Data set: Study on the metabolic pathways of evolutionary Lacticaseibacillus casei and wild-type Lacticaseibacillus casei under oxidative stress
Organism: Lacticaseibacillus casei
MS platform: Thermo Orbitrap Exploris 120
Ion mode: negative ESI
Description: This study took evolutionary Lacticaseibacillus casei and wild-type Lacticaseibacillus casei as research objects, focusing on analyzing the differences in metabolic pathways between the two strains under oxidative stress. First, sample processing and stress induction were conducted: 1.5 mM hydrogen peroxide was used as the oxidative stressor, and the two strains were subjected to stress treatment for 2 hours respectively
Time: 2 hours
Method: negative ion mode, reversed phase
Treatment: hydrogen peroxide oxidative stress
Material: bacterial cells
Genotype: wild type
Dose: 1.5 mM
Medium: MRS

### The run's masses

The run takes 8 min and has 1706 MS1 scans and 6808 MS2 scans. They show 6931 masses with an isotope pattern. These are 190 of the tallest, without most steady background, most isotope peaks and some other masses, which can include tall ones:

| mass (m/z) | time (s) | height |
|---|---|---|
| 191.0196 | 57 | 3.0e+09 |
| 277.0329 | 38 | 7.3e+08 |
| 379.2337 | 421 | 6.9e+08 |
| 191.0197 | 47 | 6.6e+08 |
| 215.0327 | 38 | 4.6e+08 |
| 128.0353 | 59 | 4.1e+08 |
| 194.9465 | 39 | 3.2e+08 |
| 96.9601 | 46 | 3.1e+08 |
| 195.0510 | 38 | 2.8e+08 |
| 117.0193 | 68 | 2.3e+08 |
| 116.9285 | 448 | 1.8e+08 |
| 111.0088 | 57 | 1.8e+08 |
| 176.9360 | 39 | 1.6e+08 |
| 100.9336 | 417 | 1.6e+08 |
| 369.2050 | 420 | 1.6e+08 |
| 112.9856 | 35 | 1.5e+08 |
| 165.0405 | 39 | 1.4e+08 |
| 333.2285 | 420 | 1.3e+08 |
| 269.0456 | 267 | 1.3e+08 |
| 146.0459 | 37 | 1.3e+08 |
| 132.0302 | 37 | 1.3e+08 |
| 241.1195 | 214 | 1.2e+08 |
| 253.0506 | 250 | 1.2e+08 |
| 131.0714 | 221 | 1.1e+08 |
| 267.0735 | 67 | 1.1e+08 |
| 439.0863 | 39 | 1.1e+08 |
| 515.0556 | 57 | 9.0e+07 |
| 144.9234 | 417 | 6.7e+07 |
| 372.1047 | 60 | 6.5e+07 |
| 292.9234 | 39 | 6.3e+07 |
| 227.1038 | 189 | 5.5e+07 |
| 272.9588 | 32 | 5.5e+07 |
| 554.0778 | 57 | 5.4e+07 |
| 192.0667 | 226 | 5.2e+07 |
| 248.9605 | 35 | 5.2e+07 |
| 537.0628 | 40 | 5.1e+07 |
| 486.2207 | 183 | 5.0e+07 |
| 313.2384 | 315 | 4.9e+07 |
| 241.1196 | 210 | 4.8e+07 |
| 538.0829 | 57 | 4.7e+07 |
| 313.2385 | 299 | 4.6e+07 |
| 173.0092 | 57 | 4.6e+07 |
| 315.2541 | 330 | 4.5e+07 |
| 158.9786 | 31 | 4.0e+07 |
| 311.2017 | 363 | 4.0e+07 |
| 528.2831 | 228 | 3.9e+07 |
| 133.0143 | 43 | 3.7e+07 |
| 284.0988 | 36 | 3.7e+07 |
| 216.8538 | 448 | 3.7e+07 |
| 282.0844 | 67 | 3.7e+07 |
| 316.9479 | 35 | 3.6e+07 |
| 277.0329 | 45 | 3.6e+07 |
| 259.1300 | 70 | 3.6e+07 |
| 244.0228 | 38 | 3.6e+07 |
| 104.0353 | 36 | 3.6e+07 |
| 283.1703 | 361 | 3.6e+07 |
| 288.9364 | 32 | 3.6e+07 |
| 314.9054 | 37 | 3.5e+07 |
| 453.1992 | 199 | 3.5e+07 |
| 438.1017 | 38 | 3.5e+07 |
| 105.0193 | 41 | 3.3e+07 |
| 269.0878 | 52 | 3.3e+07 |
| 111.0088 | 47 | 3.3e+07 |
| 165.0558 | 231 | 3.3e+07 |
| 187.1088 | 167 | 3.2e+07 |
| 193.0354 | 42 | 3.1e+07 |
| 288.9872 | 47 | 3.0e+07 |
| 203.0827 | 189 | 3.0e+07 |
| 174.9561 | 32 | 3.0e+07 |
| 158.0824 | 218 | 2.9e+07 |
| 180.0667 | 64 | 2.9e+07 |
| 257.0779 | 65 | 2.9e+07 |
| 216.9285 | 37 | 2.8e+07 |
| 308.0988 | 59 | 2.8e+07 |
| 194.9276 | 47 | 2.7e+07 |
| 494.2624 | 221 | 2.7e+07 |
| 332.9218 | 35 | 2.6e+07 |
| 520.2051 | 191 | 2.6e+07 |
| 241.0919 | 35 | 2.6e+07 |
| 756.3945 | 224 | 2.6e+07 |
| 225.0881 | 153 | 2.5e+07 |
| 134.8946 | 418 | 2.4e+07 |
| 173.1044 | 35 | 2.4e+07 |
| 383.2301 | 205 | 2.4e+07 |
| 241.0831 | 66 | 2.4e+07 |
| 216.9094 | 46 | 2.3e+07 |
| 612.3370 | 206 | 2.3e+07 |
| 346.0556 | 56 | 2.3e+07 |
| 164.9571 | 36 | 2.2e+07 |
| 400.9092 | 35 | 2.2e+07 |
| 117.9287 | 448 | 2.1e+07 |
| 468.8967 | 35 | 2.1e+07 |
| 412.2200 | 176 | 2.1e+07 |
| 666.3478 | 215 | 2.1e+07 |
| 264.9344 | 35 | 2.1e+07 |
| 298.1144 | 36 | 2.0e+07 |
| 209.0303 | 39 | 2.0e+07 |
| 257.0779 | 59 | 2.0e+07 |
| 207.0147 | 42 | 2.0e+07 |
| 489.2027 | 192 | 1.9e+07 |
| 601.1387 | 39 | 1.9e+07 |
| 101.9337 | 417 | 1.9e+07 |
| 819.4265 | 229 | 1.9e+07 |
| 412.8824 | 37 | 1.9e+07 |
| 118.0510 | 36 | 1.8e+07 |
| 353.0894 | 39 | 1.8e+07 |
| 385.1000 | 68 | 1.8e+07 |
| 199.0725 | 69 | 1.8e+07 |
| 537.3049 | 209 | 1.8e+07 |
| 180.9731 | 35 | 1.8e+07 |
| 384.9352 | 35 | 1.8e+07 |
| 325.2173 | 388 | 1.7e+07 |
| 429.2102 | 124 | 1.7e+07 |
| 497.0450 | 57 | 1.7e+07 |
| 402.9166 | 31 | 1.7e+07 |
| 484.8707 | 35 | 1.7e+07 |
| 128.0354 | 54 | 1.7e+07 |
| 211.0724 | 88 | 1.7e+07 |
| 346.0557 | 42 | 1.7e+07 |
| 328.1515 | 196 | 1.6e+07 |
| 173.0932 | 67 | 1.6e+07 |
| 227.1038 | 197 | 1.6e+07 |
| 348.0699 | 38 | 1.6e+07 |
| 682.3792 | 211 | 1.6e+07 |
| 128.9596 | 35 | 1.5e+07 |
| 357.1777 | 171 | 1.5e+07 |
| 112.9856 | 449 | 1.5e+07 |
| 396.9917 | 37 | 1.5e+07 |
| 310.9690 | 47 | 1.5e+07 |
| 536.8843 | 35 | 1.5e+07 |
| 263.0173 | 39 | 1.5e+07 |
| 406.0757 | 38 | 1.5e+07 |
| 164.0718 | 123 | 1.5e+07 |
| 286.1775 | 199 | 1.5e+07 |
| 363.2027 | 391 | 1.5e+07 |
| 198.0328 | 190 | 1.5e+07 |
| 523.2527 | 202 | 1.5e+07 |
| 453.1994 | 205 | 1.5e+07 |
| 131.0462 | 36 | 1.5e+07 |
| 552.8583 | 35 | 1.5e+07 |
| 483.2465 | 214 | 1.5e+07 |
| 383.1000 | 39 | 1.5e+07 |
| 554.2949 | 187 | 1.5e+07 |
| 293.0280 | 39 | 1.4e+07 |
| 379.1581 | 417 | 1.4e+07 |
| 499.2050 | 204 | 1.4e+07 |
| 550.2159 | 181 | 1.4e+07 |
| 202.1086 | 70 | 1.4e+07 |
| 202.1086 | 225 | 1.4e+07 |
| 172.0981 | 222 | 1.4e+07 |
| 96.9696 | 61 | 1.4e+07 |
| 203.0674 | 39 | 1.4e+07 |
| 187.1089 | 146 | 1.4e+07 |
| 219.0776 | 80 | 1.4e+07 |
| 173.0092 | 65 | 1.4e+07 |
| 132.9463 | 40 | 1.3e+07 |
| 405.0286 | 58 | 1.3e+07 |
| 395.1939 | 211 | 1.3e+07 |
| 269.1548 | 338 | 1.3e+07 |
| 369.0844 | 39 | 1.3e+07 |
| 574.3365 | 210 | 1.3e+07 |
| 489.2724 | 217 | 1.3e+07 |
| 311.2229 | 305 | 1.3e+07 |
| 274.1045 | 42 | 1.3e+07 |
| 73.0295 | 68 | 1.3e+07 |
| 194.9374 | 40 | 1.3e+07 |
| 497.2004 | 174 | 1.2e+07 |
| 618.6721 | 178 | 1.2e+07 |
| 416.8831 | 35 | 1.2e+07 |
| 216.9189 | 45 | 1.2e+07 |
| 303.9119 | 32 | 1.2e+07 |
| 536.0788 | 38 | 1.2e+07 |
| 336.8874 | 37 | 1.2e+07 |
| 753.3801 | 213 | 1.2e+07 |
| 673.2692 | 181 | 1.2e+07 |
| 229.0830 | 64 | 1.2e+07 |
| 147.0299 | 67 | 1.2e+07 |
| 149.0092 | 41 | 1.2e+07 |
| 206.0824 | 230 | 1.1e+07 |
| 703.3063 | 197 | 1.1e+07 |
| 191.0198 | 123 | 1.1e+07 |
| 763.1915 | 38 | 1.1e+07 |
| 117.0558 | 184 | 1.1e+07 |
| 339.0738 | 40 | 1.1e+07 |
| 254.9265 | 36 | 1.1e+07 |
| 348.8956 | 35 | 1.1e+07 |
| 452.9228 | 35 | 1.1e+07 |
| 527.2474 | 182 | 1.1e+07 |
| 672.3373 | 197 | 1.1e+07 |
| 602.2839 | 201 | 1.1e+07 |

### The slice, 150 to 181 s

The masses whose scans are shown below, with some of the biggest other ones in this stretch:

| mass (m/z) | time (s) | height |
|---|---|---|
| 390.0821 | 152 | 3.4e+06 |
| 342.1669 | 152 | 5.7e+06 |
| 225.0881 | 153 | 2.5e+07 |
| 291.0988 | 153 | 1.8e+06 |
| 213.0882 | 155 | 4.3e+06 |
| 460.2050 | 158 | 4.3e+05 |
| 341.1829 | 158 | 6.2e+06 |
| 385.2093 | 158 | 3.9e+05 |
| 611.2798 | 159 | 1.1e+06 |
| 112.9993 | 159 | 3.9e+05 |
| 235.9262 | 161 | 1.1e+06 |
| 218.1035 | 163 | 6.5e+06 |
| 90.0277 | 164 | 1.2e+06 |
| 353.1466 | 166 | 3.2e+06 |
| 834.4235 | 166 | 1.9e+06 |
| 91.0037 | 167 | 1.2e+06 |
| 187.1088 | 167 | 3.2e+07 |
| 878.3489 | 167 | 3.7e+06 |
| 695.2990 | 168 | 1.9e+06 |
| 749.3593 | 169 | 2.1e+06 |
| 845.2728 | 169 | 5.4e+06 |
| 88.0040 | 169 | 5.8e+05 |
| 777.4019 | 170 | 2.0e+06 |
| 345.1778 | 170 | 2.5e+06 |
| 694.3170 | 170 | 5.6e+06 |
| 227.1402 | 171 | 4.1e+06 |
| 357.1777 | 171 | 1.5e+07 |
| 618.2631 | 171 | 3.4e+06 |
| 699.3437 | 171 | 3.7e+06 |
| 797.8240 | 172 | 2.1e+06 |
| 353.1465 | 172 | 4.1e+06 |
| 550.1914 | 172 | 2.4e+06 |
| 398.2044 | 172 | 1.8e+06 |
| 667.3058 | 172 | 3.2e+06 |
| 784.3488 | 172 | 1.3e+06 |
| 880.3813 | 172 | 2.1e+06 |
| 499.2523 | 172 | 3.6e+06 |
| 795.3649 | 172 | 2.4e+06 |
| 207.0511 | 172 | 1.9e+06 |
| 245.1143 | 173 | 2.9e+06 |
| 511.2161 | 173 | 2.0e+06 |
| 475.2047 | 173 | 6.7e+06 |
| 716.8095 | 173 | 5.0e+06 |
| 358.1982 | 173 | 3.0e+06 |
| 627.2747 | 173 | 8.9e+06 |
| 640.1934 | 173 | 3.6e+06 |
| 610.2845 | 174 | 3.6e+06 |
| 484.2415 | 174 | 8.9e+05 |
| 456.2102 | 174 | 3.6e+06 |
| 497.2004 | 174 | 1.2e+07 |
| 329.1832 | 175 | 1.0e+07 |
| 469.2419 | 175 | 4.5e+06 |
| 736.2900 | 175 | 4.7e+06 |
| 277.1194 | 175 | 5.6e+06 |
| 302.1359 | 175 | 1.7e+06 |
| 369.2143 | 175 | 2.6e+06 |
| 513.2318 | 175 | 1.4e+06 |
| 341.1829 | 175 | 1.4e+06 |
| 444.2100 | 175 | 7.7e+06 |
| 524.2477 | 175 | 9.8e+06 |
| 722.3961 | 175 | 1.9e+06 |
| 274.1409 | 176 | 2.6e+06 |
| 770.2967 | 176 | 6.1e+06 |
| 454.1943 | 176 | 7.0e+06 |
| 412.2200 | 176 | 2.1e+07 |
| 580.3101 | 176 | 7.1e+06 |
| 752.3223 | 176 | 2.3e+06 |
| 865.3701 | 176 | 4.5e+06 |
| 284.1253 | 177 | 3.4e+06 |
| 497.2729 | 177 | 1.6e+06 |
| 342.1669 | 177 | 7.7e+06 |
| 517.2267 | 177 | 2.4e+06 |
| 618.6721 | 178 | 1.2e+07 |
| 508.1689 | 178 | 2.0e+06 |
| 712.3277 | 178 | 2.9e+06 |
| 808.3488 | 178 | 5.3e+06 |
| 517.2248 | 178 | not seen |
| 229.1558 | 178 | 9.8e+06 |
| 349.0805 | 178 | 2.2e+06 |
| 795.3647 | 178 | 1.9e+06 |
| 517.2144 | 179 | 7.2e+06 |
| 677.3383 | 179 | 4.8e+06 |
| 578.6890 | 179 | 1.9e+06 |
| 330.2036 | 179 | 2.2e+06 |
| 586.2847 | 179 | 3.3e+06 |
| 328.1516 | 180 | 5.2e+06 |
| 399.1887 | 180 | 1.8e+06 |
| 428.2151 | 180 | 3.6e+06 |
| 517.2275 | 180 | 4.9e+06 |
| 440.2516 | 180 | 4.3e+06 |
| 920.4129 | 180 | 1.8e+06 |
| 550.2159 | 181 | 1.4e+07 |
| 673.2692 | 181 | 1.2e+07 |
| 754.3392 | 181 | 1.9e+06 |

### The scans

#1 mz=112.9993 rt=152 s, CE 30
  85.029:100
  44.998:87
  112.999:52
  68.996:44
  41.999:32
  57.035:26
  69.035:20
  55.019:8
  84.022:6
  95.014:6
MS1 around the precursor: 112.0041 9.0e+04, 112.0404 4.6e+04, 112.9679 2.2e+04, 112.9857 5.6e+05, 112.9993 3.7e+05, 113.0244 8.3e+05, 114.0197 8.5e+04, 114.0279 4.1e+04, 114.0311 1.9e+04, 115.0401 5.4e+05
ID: C3HN2O3-; most likely C3H2N2O3 as [M-H]-. No structure assigned. The spectrum may be mixed.

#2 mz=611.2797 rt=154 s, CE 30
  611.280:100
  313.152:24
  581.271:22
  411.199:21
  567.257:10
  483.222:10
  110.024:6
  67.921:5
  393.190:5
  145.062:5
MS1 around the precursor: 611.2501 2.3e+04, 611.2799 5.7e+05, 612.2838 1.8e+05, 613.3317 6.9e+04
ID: C25H39N8O10-; most likely C25H40N8O10 as [M-H]-. No structure assigned.
Peak formulas, by exact mass:
- 611.280 = C25H39N8O10- (precursor)
- 393.190 = C17H25N6O5-
- 313.152 = C13H21N4O5-
- 145.062 = C5H9N2O3-
- 110.024 = C5H4NO2-

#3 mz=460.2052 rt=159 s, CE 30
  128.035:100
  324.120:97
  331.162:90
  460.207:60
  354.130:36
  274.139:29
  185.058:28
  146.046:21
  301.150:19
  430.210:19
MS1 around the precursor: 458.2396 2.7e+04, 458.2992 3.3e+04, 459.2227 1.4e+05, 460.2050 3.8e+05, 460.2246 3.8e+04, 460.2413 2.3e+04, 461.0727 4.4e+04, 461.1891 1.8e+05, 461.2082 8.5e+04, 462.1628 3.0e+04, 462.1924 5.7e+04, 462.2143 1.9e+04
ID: Composition C18H30N5O9-; not identified further.
Peak formulas, by exact mass:
- 460.207 = C18H30N5O9- (precursor)
- 354.130 = C15H20N3O7-
- 331.162 = C13H23N4O6-
- 324.120 = C14H18N3O6-
- 301.150 = C11H25O9-
- 185.058 = C7H9N2O4-
- 146.046 = C5H8NO4-
- 128.035 = C5H6NO3-

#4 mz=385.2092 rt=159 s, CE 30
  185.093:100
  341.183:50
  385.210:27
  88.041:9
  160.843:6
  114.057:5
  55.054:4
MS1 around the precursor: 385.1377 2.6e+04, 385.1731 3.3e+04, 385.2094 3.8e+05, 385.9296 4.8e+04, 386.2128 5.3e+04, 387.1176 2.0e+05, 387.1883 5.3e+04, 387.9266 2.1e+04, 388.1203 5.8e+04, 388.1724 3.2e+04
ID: C17H29N4O6-; most likely C17H30N4O6 as [M-H]-. No structure assigned.
Possible structures for C17H30N4O6 [M-H]- (probability):
- CC(NC(=O)C1CCCN1C(=O)C(NC(=O)C(N)C(C)C)C(C)O)C(=O)O (in silico) (14%)
- CC(NC(=O)C1CCCN1C(=O)C(NC(=O)C(N)C(C)O)C(C)C)C(=O)O (in silico) (5%)
- something else (81%)
Peak formulas, by exact mass:
- 385.210 = C17H29N4O6- (precursor)
- 341.183 = C15H25N4O5- loss of C2H4O
- 185.093 = C8H13N2O3-
- 114.057 = C5H8NO2-
- 88.041 = C3H6NO2-

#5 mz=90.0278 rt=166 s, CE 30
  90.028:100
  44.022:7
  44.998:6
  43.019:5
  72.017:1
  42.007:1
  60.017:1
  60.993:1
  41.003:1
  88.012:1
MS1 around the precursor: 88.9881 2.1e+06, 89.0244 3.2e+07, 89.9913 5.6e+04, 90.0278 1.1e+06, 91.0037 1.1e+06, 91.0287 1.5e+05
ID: Composition C3H5O3-; not identified further. What was isolated is the M+1 isotope of that ion.

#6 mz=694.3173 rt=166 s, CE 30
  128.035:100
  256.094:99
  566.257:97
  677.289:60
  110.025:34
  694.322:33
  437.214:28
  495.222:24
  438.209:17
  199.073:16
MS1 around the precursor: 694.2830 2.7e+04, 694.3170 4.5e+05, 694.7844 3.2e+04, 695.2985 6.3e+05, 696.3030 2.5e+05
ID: Tentative composition C29H44N9O11-.
Peak formulas, by exact mass:
- 694.322 = C29H44N9O11- (precursor)
- 677.289 = C29H41N8O11- loss of NH3
- 566.257 = C24H36N7O9-
- 438.209 = C17H32N3O10-
- 256.094 = C10H14N3O5-
- 128.035 = C5H6NO3-
- 110.025 = C5H4NO2-

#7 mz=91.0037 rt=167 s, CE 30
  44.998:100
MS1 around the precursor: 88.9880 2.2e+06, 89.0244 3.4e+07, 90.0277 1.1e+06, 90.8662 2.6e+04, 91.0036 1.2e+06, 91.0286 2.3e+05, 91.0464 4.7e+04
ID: Composition C2H3O4-; not identified further. A better scan would help confirm this.
Peak formulas, by exact mass:
- 44.998 = CHO2- loss of CH2O2

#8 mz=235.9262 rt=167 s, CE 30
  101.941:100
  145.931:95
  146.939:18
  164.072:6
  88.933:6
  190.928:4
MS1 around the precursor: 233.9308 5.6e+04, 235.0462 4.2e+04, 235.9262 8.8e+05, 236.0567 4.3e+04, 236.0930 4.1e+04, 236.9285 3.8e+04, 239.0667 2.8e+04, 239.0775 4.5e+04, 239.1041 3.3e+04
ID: Reads as inorganic or metal-containing ion.

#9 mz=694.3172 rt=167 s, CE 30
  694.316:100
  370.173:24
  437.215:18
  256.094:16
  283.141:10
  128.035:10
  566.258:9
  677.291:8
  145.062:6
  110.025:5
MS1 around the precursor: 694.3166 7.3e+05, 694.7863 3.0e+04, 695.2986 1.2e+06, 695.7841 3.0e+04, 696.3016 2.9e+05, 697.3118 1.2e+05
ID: Tentative composition C29H44N9O11-.
Peak formulas, by exact mass:
- 694.316 = C29H44N9O11- (precursor)
- 677.291 = C29H41N8O11- loss of NH3
- 566.258 = C24H36N7O9-
- 283.141 = C12H19N4O4-
- 256.094 = C10H14N3O5-
- 145.062 = C5H9N2O3-
- 128.035 = C5H6NO3-
- 110.025 = C5H4NO2-

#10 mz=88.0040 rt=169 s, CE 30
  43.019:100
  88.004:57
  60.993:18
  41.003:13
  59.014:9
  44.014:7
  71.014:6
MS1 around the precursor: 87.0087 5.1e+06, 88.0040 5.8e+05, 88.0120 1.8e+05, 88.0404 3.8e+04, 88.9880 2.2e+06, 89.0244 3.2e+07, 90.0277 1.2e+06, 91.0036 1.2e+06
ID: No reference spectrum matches. Formula: undetermined. Losses from the precursor: HCN to 60.993. Low-mass fragments fit 41.003 C2HO-.

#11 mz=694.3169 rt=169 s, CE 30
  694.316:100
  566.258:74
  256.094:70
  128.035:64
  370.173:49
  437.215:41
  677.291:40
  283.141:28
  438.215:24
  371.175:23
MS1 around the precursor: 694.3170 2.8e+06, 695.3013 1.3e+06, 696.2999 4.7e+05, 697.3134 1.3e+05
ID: Tentative composition C29H44N9O11-.
Peak formulas, by exact mass:
- 694.316 = C29H44N9O11- (precursor)
- 677.291 = C29H41N8O11- loss of NH3
- 566.258 = C24H36N7O9-
- 438.215 = C23H28N5O4-
- 283.141 = C12H19N4O4-
- 256.094 = C10H14N3O5-
- 128.035 = C5H6NO3-

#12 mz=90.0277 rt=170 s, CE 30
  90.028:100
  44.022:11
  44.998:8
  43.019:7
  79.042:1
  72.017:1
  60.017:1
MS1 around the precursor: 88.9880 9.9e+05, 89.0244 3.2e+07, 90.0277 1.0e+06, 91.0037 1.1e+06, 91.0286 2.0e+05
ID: Composition C3H5O3-; not identified further. What was isolated is the M+1 isotope of that ion.

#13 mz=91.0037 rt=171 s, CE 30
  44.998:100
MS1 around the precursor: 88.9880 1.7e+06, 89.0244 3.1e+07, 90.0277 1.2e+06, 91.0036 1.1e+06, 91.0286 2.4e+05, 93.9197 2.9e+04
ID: Composition C2H3O4-; not identified further. A better scan would help confirm this.
Peak formulas, by exact mass:
- 44.998 = CHO2- loss of CH2O2

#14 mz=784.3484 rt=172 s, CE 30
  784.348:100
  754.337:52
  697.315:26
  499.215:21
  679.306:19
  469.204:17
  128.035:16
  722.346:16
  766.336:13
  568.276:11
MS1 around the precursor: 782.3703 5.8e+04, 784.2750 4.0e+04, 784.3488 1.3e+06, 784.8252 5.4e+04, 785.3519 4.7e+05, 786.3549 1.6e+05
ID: Tentative composition C32H50N9O14-.
Peak formulas, by exact mass:
- 784.348 = C32H50N9O14- (precursor)
- 766.336 = C32H48N9O13- loss of H2O
- 754.337 = C31H48N9O13- loss of CH2O
- 722.346 = C31H48N9O11- loss of CH2O3
- 697.315 = C29H45N8O12- loss of C3H5NO2
- 679.306 = C29H43N8O11-
- 128.035 = C5H6NO3-

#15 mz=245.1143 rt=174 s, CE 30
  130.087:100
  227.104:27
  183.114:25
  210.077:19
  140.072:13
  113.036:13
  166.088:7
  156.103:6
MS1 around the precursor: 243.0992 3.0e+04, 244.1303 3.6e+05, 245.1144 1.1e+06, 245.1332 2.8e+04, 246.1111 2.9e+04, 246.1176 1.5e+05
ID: C10H17N2O5-; most likely C10H18N2O5 as [M-H]-. No structure assigned.
Possible structures for C10H18N2O5 [M-H]- (probability):
- aspartylleucine, CC(C)CC(NC(=O)C(N)CC(=O)O)C(=O)O (16%)
- Asp-Ile, CCC(C)C(NC(=O)C(N)CC(=O)O)C(=O)O (14%)
- something else (70%)
Peak formulas, by exact mass:
- 227.104 = C10H15N2O4- loss of H2O
- 210.077 = C10H12NO4- loss of H2O + NH3
- 183.114 = C9H15N2O2- loss of CH2O3
- 166.088 = C9H12NO2- loss of CH5NO3
- 156.103 = C8H14NO2- loss of C2H3NO3
- 140.072 = C7H10NO2-
- 130.087 = C6H12NO2-
- 113.036 = C4H5N2O2-

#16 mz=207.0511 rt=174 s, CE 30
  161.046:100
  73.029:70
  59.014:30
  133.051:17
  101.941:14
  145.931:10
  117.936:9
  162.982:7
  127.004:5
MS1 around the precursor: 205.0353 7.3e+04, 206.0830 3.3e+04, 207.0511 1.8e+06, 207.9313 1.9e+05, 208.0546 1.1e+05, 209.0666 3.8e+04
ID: Composition C7H11O7-; not identified further.
Peak formulas, by exact mass:
- 161.046 = C6H9O5- loss of CH2O2
- 133.051 = C5H9O4- loss of C2H2O3
- 127.004 = C5H3O4-
- 73.029 = C3H5O2-
- 59.014 = C2H3O2-

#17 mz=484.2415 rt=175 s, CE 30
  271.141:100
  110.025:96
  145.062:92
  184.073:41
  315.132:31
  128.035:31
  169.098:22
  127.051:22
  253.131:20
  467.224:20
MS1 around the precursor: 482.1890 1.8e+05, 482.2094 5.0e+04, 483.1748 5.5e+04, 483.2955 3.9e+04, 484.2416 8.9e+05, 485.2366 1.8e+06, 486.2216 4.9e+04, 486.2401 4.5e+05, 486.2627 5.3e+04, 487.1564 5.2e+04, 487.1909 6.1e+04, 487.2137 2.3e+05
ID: C21H34N5O8-; most likely C21H35N5O8 as [M-H]-. No structure assigned.
Peak formulas, by exact mass:
- 315.132 = C12H19N4O6-
- 271.141 = C11H19N4O4-
- 253.131 = C11H17N4O3-
- 184.073 = C7H10N3O3-
- 169.098 = C8H13N2O2-
- 145.062 = C5H9N2O3-
- 128.035 = C5H6NO3-
- 127.051 = C5H7N2O2-
- 110.025 = C5H4NO2-

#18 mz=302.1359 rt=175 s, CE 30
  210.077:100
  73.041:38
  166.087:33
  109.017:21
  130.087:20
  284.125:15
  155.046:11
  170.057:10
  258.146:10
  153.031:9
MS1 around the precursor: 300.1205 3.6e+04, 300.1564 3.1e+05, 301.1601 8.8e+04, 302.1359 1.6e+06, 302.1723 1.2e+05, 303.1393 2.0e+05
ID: C12H20N3O6-; most likely C12H21N3O6 as [M-H]-. No structure assigned.
Possible structures for C12H21N3O6 [M-H]- (probability):
- Gly-Asp-Ile, CCC(C)C(NC(=O)C(CC(=O)O)NC(=O)CN)C(=O)O (16%)
- Gly-Asp-Leu, CC(C)CC(NC(=O)C(CC(=O)O)NC(=O)CN)C(=O)O (11%)
- something else (73%)
Peak formulas, by exact mass:
- 284.125 = C12H18N3O5- loss of H2O
- 258.146 = C11H20N3O4- loss of CO2
- 210.077 = C10H12NO4- loss of C2H8N2O2
- 170.057 = C6H8N3O3-
- 166.087 = C9H12NO2-
- 155.046 = C6H7N2O3-
- 153.031 = C6H5N2O3-
- 130.087 = C6H12NO2-
- 109.017 = C5H3NO2-•
- 73.041 = C2H5N2O-

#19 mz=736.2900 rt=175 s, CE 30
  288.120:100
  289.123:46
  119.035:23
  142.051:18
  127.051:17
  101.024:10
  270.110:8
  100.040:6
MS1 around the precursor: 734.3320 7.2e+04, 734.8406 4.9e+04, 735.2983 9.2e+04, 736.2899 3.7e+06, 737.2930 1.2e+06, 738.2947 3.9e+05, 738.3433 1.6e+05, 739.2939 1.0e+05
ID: [M-H]- of C29H47N5O17; probably (NAG)(DAM)-Aq, CC(=O)NC1C(OC2C(COC(C)=O)OC(O)C(NC(C)=O)C2OC(C)C(=O)NC(C)C(=O)NC(CCC(=O)O)C(N)=O)OC(CO)C(O)C1O or a near isomer.
Possible structures for C29H47N5O17 [M-H]- (probability):
- (NAG)(DAM)-Aq, CC(=O)NC1C(OC2C(COC(C)=O)OC(O)C(NC(C)=O)C2OC(C)C(=O)NC(C)C(=O)NC(CCC(=O)O)C(N)=O)OC(CO)C(O)C1O (49%)
- CC(=O)NC1C(OC2C(COC(C)=O)OC(O)C(NC(C)=O)C2OC(C)C(=O)NC(C)C(=O)NC(CCC(N)=O)C(=O)O)OC(CO)C(O)C1O (in silico) (6%)
- something else (45%)
Peak formulas, by exact mass:
- 288.120 = C11H18N3O6-
- 270.110 = C11H16N3O5-
- 142.051 = C6H8NO3-
- 127.051 = C5H7N2O2-
- 119.035 = C4H7O4-
- 101.024 = C4H5O3-
- 100.040 = C4H6NO2-

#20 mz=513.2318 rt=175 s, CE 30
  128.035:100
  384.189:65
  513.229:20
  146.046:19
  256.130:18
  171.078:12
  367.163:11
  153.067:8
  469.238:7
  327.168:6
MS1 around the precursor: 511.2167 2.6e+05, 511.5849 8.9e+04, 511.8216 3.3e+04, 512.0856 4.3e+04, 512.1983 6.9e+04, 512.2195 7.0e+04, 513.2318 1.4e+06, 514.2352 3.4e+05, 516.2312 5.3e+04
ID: Composition C21H33N6O9-; not identified further. A better scan would help confirm this.
Peak formulas, by exact mass:
- 513.229 = C21H33N6O9- (precursor)
- 384.189 = C16H26N5O6-
- 367.163 = C16H23N4O6-
- 327.168 = C14H23N4O5-
- 256.130 = C11H18N3O4-
- 171.078 = C7H11N2O3-
- 153.067 = C7H9N2O2-
- 146.046 = C5H8NO4-
- 128.035 = C5H6NO3-

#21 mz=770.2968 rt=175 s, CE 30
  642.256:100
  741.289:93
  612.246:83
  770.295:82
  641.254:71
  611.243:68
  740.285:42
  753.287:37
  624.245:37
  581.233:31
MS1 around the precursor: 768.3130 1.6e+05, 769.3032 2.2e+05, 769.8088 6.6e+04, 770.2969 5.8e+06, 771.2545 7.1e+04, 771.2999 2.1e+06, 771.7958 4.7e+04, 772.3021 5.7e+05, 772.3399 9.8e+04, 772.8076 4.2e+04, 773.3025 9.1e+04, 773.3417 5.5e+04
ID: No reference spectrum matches. Formula: undetermined. Losses from the precursor: CH2O to 740.285, C5H7NO3 to 641.254.

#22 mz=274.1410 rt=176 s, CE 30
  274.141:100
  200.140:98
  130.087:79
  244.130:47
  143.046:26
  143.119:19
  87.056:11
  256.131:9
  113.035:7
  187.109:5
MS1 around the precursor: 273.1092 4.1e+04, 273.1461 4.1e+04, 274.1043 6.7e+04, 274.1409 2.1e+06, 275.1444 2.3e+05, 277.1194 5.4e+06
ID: Composition C11H20N3O5-; not identified further.
Peak formulas, by exact mass:
- 274.141 = C11H20N3O5- (precursor)
- 256.131 = C11H18N3O4- loss of H2O
- 244.130 = C10H18N3O4- loss of CH2O
- 200.140 = C9H18N3O2- loss of C2H2O3
- 187.109 = C8H15N2O3- loss of C3H5NO2
- 143.119 = C7H15N2O-
- 143.046 = C5H7N2O3-
- 130.087 = C6H12NO2-
- 113.035 = C4H5N2O2-
- 87.056 = C3H7N2O-

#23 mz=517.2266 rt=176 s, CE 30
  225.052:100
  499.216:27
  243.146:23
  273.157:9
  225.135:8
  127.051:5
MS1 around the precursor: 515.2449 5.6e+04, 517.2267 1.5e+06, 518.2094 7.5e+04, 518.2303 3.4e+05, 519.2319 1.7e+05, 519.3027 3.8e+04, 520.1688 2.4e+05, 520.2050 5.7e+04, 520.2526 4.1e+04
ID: C20H33N6O10-; most likely C20H34N6O10 as [M-H]-. No structure assigned.
Peak formulas, by exact mass:
- 499.216 = C20H31N6O9- loss of H2O
- 273.157 = C11H21N4O4-
- 243.146 = C10H19N4O3-
- 225.052 = C9H9N2O5-
- 127.051 = C5H7N2O2-

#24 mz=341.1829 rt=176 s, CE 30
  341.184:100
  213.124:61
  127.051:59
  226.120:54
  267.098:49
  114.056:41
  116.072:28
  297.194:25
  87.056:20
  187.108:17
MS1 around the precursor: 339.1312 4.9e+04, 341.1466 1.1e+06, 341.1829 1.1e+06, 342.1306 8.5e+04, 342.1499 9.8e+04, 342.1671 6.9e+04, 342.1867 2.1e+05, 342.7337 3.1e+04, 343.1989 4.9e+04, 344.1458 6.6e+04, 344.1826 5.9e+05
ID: C15H25N4O5-; most likely C15H26N4O5 as [M-H]-. No structure assigned.
Peak formulas, by exact mass:
- 341.184 = C15H25N4O5- (precursor)
- 297.194 = C14H25N4O3- loss of CO2
- 267.098 = C12H15N2O5- loss of C3H10N2
- 226.120 = C10H16N3O3-
- 213.124 = C10H17N2O3-
- 187.108 = C8H15N2O3-
- 127.051 = C5H7N2O2-
- 116.072 = C5H10NO2-
- 114.056 = C5H8NO2-
- 87.056 = C3H7N2O-

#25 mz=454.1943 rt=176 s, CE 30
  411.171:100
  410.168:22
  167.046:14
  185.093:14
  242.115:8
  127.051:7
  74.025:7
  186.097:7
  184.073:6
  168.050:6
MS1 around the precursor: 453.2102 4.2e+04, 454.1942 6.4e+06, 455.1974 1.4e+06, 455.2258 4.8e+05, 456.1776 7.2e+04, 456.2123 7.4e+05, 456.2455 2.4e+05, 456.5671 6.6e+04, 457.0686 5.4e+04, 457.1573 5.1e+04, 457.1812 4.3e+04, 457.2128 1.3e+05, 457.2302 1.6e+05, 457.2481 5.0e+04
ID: Composition C19H28N5O8-; not identified further. A better scan would help confirm this. Some main peaks are unassigned, so the spectrum may be mixed.

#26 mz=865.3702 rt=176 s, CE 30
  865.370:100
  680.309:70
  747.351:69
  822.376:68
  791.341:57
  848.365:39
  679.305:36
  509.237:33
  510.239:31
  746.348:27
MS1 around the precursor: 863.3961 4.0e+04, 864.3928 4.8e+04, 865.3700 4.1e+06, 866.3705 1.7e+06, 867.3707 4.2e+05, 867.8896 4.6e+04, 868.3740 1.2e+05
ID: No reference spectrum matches. Formula: undetermined.

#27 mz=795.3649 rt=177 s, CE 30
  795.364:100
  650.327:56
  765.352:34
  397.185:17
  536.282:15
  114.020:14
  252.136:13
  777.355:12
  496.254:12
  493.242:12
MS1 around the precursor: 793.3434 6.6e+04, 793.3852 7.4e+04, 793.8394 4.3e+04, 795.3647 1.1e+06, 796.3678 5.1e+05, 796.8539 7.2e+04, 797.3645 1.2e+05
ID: C33H51N10O13-; most likely C33H52N10O13 as [M-H]-. No structure assigned.
Peak formulas, by exact mass:
- 795.364 = C33H51N10O13- (precursor)
- 777.355 = C33H49N10O12- loss of H2O
- 765.352 = C32H49N10O12- loss of CH2O
- 496.254 = C21H34N7O7-
- 252.136 = C12H18N3O3-
- 114.020 = C4H4NO3-

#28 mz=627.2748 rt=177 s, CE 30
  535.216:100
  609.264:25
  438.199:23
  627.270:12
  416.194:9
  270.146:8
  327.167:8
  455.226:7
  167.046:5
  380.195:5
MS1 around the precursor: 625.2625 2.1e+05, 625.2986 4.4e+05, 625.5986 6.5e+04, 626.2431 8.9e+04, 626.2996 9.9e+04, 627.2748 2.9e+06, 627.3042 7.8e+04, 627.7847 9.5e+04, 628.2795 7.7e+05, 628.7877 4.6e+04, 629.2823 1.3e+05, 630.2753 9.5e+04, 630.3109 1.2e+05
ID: C25H39N8O11-; most likely C25H40N8O11 as [M-H]-. No structure assigned.
Possible structures for C25H40N8O11 [M-H]- (probability):
- CC(C)C(NC(=O)C1CCCN1C(=O)CNC(=O)C(CCC(N)=O)NC(=O)C(CC(=O)O)NC(=O)CN)C(=O)NCC(=O)O (in silico) (12%)
- something else (88%)
Peak formulas, by exact mass:
- 627.270 = C25H39N8O11- (precursor)
- 609.264 = C25H37N8O10- loss of H2O
- 535.216 = C23H31N6O9- loss of C2H8N2O2
- 416.194 = C20H26N5O5-
- 380.195 = C17H26N5O5-
- 327.167 = C14H23N4O5-
- 270.146 = C12H20N3O4-
- 167.046 = C7H7N2O3-

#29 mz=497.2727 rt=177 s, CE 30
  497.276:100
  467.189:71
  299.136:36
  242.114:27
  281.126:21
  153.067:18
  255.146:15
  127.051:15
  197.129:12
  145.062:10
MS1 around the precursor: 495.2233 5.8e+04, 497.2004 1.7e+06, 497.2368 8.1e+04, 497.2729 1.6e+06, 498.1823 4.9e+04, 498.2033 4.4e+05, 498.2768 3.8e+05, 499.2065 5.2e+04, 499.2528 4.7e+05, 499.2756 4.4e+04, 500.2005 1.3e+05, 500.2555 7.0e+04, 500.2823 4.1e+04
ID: C22H37N6O7-; most likely C22H38N6O7 as [M-H]-. No structure assigned. The spectrum may be mixed.
Peak formulas, by exact mass:
- 497.276 = C22H37N6O7- (precursor)
- 299.136 = C12H19N4O5-
- 281.126 = C12H17N4O4-
- 242.114 = C10H16N3O4-
- 197.129 = C10H17N2O2-
- 153.067 = C7H9N2O2-
- 145.062 = C5H9N2O3-
- 127.051 = C5H7N2O2-

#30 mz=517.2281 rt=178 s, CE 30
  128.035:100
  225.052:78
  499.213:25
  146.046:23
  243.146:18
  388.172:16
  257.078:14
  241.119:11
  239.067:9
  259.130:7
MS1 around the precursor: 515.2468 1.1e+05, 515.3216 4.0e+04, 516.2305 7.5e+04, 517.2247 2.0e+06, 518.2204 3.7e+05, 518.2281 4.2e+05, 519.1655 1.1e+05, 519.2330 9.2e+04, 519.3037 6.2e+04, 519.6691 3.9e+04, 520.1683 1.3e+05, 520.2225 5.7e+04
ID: C20H33N6O10-; most likely C20H34N6O10 as [M-H]-. No structure assigned. A better scan would help confirm this.
Peak formulas, by exact mass:
- 388.172 = C16H26N3O8-
- 259.130 = C11H19N2O5-
- 257.078 = C10H13N2O6-
- 243.146 = C10H19N4O3-
- 241.119 = C11H17N2O4-
- 239.067 = C10H11N2O5-
- 225.052 = C9H9N2O5-
- 146.046 = C5H8NO4-
- 128.035 = C5H6NO3-

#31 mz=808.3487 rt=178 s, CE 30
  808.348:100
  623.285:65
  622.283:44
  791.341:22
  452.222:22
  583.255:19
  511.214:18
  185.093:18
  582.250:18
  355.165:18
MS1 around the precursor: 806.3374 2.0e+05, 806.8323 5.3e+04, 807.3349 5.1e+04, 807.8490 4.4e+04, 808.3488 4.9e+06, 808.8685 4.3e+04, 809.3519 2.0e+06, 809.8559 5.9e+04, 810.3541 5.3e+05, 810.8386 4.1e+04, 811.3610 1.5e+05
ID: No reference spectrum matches. Formula: undetermined.

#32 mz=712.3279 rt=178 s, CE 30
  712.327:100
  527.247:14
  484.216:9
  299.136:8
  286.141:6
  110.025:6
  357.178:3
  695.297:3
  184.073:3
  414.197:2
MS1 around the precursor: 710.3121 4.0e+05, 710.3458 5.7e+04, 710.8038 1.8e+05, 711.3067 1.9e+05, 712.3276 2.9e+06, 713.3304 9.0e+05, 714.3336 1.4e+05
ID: C29H46N9O12-; most likely C29H47N9O12 as [M-H]-. No structure assigned.
Peak formulas, by exact mass:
- 712.327 = C29H46N9O12- (precursor)
- 527.247 = C22H35N6O9-
- 357.178 = C15H25N4O6-
- 286.141 = C12H20N3O5-
- 184.073 = C7H10N3O3-
- 110.025 = C5H4NO2-

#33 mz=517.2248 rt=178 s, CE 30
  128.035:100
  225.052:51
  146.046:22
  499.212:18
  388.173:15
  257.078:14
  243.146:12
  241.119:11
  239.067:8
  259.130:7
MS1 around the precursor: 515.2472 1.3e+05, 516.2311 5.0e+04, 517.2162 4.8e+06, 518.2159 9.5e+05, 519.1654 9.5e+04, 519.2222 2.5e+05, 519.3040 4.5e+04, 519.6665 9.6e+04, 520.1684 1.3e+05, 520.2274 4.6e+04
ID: C20H33N6O10-; most likely C20H34N6O10 as [M-H]-. No structure assigned. A better scan would help confirm this.
Peak formulas, by exact mass:
- 388.173 = C16H26N3O8-
- 259.130 = C11H19N2O5-
- 257.078 = C10H13N2O6-
- 243.146 = C10H19N4O3-
- 241.119 = C11H17N2O4-
- 239.067 = C10H11N2O5-
- 225.052 = C9H9N2O5-
- 146.046 = C5H8NO4-
- 128.035 = C5H6NO3-

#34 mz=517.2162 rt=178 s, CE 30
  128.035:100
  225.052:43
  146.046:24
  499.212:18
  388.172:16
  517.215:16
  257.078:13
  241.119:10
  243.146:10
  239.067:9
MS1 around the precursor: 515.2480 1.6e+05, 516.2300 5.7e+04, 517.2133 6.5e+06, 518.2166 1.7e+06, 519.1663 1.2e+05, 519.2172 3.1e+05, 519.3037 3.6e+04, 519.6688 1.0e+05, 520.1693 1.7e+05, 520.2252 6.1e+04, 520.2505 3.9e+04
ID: Tentative composition C21H33N4O11-.
Peak formulas, by exact mass:
- 517.215 = C21H33N4O11- (precursor)
- 388.172 = C16H26N3O8-
- 257.078 = C10H13N2O6-
- 243.146 = C10H19N4O3-
- 241.119 = C11H17N2O4-
- 239.067 = C10H11N2O5-
- 225.052 = C9H9N2O5-
- 146.046 = C5H8NO4-
- 128.035 = C5H6NO3-

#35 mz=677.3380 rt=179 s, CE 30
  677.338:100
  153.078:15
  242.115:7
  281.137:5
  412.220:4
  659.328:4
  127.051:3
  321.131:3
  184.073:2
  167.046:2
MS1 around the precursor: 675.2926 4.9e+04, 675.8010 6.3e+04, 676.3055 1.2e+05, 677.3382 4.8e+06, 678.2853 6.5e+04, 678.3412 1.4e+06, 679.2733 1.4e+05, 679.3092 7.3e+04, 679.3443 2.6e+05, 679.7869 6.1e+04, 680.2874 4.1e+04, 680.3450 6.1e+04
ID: Tentatively CC(C)CC(NC(=O)CNC(=O)C(CCC(N)=O)NC(=O)C(N)Cc1cnc[nH]1)C(=O)N1CCCC1C(=O)NC(CCC(N)=O)C(=O)O or a related isomer (C29H46N10O9, [M-H]-).
Possible structures for C29H46N10O9 [M-H]- (probability):
- CC(C)CC(NC(=O)CNC(=O)C(CCC(N)=O)NC(=O)C(N)Cc1cnc[nH]1)C(=O)N1CCCC1C(=O)NC(CCC(N)=O)C(=O)O (32%)
- CCC(C)C(NC(=O)CNC(=O)C(CCC(N)=O)NC(=O)C(N)Cc1cnc[nH]1)C(=O)N1CCCC1C(=O)NC(CCC(N)=O)C(=O)O (in silico) (5%)
- something else (63%)
Peak formulas, by exact mass:
- 677.338 = C29H45N10O9- (precursor)
- 659.328 = C29H43N10O8- loss of H2O
- 412.220 = C18H30N5O6-
- 321.131 = C13H17N6O4-
- 281.137 = C11H17N6O3-
- 242.115 = C10H16N3O4-
- 184.073 = C7H10N3O3-
- 167.046 = C7H7N2O3-
- 153.078 = C6H9N4O-
- 127.051 = C5H7N2O2-

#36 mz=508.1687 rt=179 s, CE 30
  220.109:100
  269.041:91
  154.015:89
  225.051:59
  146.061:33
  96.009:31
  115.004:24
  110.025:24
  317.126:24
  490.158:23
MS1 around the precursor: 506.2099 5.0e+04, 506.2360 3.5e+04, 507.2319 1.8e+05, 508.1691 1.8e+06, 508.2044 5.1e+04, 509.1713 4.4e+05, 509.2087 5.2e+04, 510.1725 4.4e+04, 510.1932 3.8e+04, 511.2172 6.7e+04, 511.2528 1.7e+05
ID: [M-H]- of C21H27N5O10; probably NCC(=O)NC(Cc1ccccc1)C(=O)NC(CC(=O)O)C(=O)NCC(=O)NC(CC(=O)O)C(=O)O or a near isomer.
Peak formulas, by exact mass:
- 490.158 = C21H24N5O9- loss of H2O
- 317.126 = C15H17N4O4-
- 269.041 = C10H9N2O7-
- 225.051 = C9H9N2O5-
- 220.109 = C11H14N3O2-
- 154.015 = C6H4NO4-
- 146.061 = C9H8NO-
- 115.004 = C4H3O4-
- 110.025 = C5H4NO2-
- 96.009 = C4H2NO2-

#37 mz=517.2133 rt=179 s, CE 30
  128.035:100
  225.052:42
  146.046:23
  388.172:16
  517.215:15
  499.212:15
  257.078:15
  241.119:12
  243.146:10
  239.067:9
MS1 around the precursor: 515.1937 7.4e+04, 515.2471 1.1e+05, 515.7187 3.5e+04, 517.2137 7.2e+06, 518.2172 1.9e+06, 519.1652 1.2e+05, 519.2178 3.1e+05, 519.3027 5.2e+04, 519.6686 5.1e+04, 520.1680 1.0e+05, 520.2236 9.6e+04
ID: Tentative composition C21H33N4O11-.
Peak formulas, by exact mass:
- 517.215 = C21H33N4O11- (precursor)
- 388.172 = C16H26N3O8-
- 257.078 = C10H13N2O6-
- 243.146 = C10H19N4O3-
- 241.119 = C11H17N2O4-
- 239.067 = C10H11N2O5-
- 225.052 = C9H9N2O5-
- 146.046 = C5H8NO4-
- 128.035 = C5H6NO3-

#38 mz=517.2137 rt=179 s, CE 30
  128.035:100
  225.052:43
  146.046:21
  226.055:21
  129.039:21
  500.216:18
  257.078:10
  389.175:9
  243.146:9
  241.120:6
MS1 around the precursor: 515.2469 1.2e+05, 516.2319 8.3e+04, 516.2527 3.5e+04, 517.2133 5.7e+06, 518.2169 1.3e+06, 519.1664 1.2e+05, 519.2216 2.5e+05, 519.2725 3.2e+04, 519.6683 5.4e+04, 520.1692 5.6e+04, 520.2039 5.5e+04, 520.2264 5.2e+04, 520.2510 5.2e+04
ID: Tentative composition C21H33N4O11-.
Peak formulas, by exact mass:
- 257.078 = C10H13N2O6-
- 243.146 = C10H19N4O3-
- 241.120 = C11H17N2O4-
- 225.052 = C9H9N2O5-
- 146.046 = C5H8NO4-
- 128.035 = C5H6NO3-

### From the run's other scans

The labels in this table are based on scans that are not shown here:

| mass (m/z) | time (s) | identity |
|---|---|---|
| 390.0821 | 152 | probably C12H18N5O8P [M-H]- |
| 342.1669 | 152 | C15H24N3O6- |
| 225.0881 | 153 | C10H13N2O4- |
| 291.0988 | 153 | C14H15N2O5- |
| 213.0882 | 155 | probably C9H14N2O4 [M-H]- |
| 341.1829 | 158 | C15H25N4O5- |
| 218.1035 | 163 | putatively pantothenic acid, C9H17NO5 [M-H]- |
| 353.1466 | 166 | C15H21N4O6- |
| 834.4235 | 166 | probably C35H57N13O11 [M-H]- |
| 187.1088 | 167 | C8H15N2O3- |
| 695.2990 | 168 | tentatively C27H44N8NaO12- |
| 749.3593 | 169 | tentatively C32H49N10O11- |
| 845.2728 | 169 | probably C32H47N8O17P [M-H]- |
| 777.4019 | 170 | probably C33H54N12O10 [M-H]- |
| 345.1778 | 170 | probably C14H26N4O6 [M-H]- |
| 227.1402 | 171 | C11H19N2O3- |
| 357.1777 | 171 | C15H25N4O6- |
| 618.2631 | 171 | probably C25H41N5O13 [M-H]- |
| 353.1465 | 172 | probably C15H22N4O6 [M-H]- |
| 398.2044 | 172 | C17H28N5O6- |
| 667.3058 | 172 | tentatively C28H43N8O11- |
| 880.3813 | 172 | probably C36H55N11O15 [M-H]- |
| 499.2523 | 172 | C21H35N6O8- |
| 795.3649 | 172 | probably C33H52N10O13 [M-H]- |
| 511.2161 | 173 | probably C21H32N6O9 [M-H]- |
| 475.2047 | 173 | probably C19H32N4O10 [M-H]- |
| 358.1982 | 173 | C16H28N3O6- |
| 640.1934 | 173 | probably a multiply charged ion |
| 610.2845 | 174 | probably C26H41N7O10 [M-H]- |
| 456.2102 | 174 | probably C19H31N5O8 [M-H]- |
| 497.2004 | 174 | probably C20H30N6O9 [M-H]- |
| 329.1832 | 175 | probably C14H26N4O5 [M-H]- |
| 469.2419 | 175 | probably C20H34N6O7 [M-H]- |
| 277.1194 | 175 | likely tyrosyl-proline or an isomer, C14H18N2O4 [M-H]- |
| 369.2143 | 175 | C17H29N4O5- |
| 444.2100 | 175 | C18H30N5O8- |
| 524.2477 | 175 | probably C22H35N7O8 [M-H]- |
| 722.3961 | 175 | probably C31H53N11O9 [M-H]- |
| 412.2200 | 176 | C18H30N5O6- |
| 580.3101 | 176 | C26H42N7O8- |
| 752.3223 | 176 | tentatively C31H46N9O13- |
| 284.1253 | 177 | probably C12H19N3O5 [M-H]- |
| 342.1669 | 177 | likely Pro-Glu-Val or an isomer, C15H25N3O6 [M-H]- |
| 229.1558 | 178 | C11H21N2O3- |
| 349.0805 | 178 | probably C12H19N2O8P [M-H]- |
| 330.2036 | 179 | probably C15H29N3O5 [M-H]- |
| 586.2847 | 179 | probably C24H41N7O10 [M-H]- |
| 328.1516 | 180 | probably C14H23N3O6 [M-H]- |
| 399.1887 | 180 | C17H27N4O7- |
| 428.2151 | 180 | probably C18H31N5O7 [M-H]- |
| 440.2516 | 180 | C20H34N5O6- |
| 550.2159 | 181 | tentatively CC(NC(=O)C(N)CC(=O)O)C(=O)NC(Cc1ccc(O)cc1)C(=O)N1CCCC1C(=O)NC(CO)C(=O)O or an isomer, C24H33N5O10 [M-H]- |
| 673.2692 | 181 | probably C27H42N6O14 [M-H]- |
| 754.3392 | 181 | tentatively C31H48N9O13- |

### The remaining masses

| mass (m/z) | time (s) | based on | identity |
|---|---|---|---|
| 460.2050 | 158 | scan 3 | C18H30N5O9- |
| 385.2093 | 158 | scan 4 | probably C17H30N4O6 [M-H]- |
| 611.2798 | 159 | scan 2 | probably C25H40N8O10 [M-H]- |
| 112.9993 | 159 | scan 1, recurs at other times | probably C3H2N2O3 [M-H]- (the spectrum may be mixed) (perhaps background, or a peak's tail) |
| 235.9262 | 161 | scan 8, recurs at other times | probably an inorganic or metal-containing ion (perhaps background, or a peak's tail) |
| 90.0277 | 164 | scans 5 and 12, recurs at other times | perhaps an isotope peak of C3H5O3- (perhaps background, or a peak's tail) |
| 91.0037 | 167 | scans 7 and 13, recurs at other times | probably C2H3O4- (perhaps background, or a peak's tail) |
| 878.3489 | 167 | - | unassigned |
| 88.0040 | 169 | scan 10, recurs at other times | unassigned (perhaps background, or a peak's tail) |
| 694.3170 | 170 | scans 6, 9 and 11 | tentatively C29H44N9O11- |
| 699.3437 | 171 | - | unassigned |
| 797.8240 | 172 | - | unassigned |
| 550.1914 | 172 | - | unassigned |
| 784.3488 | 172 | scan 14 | tentatively C32H50N9O14- |
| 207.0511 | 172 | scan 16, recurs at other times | C7H11O7- (perhaps background, or a peak's tail) |
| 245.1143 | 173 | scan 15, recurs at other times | probably C10H18N2O5 [M-H]- (perhaps background, or a peak's tail) |
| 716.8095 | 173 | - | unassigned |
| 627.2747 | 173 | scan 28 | probably C25H40N8O11 [M-H]- |
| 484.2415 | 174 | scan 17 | probably C21H35N5O8 [M-H]- |
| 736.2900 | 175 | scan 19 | likely (NAG)(DAM)-Aq or an isomer, C29H47N5O17 [M-H]- |
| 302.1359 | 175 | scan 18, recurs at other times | probably C12H21N3O6 [M-H]- (perhaps background, or a peak's tail) |
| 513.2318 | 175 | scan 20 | probably C21H33N6O9- |
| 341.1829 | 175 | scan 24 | probably C15H26N4O5 [M-H]- |
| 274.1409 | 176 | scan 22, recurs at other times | C11H20N3O5- (perhaps background, or a peak's tail) |
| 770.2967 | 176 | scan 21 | unassigned |
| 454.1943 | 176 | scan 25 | probably C19H28N5O8- (the spectrum may be mixed) |
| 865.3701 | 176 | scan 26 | unassigned |
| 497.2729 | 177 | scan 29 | probably C22H38N6O7 [M-H]- (the spectrum may be mixed) |
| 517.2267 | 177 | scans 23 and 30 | probably C20H34N6O10 [M-H]- |
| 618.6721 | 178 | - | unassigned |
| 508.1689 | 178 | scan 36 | likely NCC(=O)NC(Cc1ccccc1)C(=O)NC(CC(=O)O)C(=O)NCC(=O)NC(CC(=O)O)C(=O)O or an isomer, C21H27N5O10 [M-H]- |
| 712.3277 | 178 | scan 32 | probably C29H47N9O12 [M-H]- |
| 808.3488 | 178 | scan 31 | unassigned |
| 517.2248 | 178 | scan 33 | probably C20H34N6O10 [M-H]- (not in the survey scan, so doubtful) |
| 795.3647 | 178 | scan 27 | probably C33H52N10O13 [M-H]- |
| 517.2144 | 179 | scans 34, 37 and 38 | tentatively C21H33N4O11- |
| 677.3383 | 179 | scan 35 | tentatively CC(C)CC(NC(=O)CNC(=O)C(CCC(N)=O)NC(=O)C(N)Cc1cnc[nH]1)C(=O)N1CCCC1C(=O)NC(CCC(N)=O)C(=O)O or an isomer, C29H46N10O9 [M-H]- |
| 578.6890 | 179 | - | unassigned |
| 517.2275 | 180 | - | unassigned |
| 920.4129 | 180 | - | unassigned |